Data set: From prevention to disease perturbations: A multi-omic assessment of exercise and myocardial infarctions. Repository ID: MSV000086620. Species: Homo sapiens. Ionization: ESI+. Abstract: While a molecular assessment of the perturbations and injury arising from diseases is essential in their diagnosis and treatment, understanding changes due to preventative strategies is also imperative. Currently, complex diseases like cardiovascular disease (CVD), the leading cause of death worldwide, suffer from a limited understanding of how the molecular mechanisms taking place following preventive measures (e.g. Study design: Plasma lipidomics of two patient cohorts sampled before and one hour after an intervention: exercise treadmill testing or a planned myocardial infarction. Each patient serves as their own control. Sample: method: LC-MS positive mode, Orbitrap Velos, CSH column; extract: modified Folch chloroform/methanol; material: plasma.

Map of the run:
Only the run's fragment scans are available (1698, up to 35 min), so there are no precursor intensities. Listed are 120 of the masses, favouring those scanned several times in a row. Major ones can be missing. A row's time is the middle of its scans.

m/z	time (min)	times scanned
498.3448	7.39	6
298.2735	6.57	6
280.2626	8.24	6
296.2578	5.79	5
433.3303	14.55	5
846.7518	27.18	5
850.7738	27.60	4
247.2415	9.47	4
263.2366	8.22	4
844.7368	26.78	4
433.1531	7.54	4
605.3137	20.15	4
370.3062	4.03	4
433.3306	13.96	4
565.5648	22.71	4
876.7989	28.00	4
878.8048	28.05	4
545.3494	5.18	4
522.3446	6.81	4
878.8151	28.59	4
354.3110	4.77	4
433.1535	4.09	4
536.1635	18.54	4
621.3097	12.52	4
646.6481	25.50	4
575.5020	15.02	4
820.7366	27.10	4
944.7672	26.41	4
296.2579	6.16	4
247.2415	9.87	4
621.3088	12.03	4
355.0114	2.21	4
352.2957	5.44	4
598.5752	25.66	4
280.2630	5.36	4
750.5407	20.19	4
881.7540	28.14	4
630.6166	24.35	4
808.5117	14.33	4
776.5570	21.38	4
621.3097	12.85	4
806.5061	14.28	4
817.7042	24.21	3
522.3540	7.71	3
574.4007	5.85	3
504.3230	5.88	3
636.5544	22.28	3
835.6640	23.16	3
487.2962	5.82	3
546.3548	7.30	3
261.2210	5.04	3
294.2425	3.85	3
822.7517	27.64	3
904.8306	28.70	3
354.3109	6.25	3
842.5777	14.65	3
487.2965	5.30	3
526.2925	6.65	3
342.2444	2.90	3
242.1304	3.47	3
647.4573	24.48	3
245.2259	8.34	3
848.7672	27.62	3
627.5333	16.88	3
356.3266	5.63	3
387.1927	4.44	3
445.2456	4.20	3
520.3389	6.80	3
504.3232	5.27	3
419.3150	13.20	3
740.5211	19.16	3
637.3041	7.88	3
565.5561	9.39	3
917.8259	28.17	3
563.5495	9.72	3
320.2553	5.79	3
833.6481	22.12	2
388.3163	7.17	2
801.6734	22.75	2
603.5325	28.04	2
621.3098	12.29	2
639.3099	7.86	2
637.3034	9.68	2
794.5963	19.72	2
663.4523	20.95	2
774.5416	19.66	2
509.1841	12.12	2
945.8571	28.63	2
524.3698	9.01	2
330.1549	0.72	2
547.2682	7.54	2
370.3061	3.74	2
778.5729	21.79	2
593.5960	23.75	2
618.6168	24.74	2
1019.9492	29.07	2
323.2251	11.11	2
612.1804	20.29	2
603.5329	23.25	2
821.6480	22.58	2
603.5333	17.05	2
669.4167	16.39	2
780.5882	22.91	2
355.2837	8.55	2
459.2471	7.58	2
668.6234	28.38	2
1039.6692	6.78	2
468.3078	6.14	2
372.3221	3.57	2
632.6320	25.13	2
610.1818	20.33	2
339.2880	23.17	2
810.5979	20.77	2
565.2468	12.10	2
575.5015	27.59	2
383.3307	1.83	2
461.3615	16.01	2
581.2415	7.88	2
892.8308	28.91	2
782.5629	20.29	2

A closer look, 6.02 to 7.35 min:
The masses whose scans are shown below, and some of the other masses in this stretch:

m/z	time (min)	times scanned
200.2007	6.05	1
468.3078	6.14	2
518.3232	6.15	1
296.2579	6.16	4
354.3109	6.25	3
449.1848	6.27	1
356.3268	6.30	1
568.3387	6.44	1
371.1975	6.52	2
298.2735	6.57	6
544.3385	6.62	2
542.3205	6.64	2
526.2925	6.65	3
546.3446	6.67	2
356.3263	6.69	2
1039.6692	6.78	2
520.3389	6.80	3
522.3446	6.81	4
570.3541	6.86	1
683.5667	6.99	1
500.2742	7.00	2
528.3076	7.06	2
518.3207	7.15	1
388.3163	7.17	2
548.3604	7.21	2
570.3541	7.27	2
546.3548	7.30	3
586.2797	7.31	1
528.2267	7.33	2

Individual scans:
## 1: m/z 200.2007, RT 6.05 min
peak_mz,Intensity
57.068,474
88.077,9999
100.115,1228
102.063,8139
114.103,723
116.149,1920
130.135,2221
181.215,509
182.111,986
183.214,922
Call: Ion C12H26NO+, likely [M+H]+ of C12H25NO; structure open. Confidence 0.71.
Possible structures for C12H25NO [M+H]+ (probability): 0.32 Dodecanamide, CCCCCCCCCCCC(N)=O; 0.68 not listed
Annotated peaks: 88.077 C4H10NO+

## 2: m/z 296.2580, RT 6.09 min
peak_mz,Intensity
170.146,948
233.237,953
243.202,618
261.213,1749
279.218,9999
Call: The ion is C18H34NO2+. A better scan would help confirm this.

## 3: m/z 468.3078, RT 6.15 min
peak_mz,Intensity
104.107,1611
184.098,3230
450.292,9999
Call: The ion is C22H47NO7P+.

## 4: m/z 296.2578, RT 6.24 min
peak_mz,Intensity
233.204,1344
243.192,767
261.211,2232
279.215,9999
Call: The ion is C18H34NO2+. A better scan would help confirm this. Much of the strong signal is not assigned to this ion.

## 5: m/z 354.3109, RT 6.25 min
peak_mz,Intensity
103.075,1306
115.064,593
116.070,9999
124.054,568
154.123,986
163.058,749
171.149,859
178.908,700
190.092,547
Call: Fragments with one fitting formula: 171.149 C9H19N2O+, 116.070 C5H10NO2+. Formula candidates: C20H40N3O2+ 0.49. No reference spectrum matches.

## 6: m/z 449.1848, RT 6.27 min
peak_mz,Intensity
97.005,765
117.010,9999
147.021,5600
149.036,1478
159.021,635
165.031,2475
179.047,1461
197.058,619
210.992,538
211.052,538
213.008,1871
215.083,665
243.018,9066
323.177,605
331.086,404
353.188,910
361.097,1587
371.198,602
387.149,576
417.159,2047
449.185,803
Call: Ion formula probably C20H35O7P2+. Confidence 0.58.
Annotated peaks: 97.005 CH6O3P+; 147.021 C5H8O3P+; 149.036 C5H10O3P+; 159.021 C6H8O3P+; 165.031 C5H10O4P+; 179.047 C6H12O4P+; 210.992 C5H9O5P2+; 211.052 C10H12O3P+; 213.008 C5H11O5P2+; 215.083 C10H16O3P+; 243.018 C6H13O6P2+; 323.177 C18H28O3P+; 331.086 C14H21O5P2+; 353.188 C19H30O4P+ (CH5O3P lost); 361.097 C15H23O6P2+ (C5H12O lost); 387.149 C18H29O5P2+ (C2H6O2 lost); 417.159 C19H31O6P2+ (CH4O lost); 449.185 C20H35O7P2+ (precursor)

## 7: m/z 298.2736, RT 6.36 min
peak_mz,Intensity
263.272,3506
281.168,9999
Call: Ion formula probably C18H36NO2+. A better scan would help confirm this. Much of the strong signal is not assigned to this ion.

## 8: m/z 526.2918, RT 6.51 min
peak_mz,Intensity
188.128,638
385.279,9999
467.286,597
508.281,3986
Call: Ion formula probably C27H45NO7P+.

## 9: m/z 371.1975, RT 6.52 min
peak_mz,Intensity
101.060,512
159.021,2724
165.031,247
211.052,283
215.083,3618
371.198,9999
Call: Reads as metal adduct ion. Confidence 0.51.

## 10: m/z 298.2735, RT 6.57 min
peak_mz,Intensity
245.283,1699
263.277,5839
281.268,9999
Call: The ion is C18H36NO2+. A better scan would help confirm this. Much of the strong signal is not assigned to this ion.

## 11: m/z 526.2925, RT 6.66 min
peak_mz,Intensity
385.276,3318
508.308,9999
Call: Ion formula probably C27H45NO7P+. Much of the strong signal is not assigned to this ion.

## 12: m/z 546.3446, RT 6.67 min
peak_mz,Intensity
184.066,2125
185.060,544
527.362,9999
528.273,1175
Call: Ion formula probably C28H51NO7P+. What was isolated is the M+2 isotope of that ion.

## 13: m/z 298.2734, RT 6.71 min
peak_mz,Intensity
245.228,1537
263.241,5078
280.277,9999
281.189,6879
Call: The ion is C18H36NO2+. Much of the strong signal is not assigned to this ion.

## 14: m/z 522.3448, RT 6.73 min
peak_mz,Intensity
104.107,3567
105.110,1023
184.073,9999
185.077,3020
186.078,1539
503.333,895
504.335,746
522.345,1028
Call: Ion formula probably C26H51NO7P+. What was isolated is the M+2 isotope of that ion. Confidence 0.57.

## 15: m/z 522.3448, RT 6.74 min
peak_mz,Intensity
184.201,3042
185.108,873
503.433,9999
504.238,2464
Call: Ion formula probably C26H51NO7P+. What was isolated is the M+2 isotope of that ion.

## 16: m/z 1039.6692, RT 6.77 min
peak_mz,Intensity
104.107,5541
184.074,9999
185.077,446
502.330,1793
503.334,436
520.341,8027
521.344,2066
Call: Ion formula probably C52H101N2O14P2+. Confidence 0.84. Likely class: Glycerophospholipids.
Annotated peaks: 104.107 C5H14NO+; 184.074 C5H15NO4P+

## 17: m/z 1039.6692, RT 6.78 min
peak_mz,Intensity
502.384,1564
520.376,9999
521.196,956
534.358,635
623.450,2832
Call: Ion formula probably C52H101N2O14P2+. A better scan would help confirm this. Much of the strong signal is not assigned to this ion.

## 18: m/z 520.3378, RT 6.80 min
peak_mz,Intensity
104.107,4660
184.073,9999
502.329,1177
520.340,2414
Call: lysophosphatidylcholine; LPC 18:2; C26H50NO7P; [M+H]+.
Annotated peaks: 104.107 C5H14NO+; 184.073 C5H15NO4P+; 502.329 C26H49NO6P+ (H2O lost); 520.340 C26H51NO7P+ (precursor)

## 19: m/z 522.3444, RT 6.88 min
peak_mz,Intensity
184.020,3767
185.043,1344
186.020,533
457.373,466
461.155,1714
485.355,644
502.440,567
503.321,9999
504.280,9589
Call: Ion formula probably C26H51NO7P+. What was isolated is the M+2 isotope of that ion.

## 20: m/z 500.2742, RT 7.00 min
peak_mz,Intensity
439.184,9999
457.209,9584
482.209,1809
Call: The ion is C23H44NNaO7P+. A better scan would help confirm this. Much of the strong signal is not assigned to this ion.

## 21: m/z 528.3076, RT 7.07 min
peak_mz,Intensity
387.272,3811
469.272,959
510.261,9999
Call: The ion is C27H47NO7P+. A better scan would help confirm this. Much of the strong signal is not assigned to this ion.

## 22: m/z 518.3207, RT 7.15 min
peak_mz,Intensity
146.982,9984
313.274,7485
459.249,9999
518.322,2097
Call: A weak lead: LPC 16:0, C24H50NO7P, [M+Na]+. Confidence 0.64.
Annotated peaks: 146.982 C2H5NaO4P+; 313.274 C19H37O3+; 459.249 C21H41NaO7P+ (C3H9N lost); 518.322 C24H50NNaO7P+ (precursor)

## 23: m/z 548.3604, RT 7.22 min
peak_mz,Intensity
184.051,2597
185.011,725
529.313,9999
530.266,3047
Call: Ion formula probably C28H53NO7P+. What was isolated is the M+2 isotope of that ion.

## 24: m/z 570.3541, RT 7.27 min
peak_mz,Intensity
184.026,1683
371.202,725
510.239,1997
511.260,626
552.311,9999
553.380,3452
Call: The ion is C30H53NO7P+. A better scan would help confirm this. Much of the strong signal is not assigned to this ion.

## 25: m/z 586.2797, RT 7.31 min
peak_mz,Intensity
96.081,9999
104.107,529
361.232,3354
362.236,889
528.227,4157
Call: Fragments with one fitting formula: 104.107 C5H14NO+, 96.081 C6H10N+. No formula scored well. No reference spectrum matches.

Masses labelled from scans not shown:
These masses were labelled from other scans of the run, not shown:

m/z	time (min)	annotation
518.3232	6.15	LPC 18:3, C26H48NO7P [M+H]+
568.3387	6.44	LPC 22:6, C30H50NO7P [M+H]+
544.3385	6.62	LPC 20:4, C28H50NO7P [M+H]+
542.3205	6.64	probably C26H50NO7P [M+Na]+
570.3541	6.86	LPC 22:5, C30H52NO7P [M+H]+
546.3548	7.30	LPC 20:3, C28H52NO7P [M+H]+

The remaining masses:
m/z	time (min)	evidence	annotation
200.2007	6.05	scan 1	probably C12H25NO [M+H]+
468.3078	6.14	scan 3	probably C22H47NO7P+
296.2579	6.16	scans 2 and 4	probably C18H34NO2+
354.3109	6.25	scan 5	no label
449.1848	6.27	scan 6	tentatively C20H35O7P2+
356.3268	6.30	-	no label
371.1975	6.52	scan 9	probably a metal adduct ion
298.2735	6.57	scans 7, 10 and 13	tentatively C18H36NO2+ (the spectrum may be mixed)
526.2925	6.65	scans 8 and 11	tentatively C27H45NO7P+
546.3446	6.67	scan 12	perhaps an isotope peak of C28H51NO7P+
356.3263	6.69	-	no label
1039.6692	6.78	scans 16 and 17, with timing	probably [2M+H]+ of the molecule that gives 520.3389 (LPC 18:2)
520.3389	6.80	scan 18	LPC 18:2, C26H50NO7P [M+H]+
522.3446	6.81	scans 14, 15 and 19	perhaps an isotope peak of C26H51NO7P+
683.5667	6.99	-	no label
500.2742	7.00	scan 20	probably C23H44NNaO7P+ (the spectrum may be mixed)
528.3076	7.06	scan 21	probably C27H47NO7P+ (the spectrum may be mixed)
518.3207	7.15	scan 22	tentatively LPC 16:0, C24H50NO7P [M+Na]+
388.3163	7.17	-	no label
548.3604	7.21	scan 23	perhaps an isotope peak of C28H53NO7P+
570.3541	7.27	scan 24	probably C30H53NO7P+ (the spectrum may be mixed)
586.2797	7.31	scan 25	no label
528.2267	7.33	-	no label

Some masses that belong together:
- At 6.80 min, 2 masses probably come from one molecule, LPC 18:2 (C26H50NO7P): 520.3389 [M+H]+ and 1039.6692 [2M+H]+.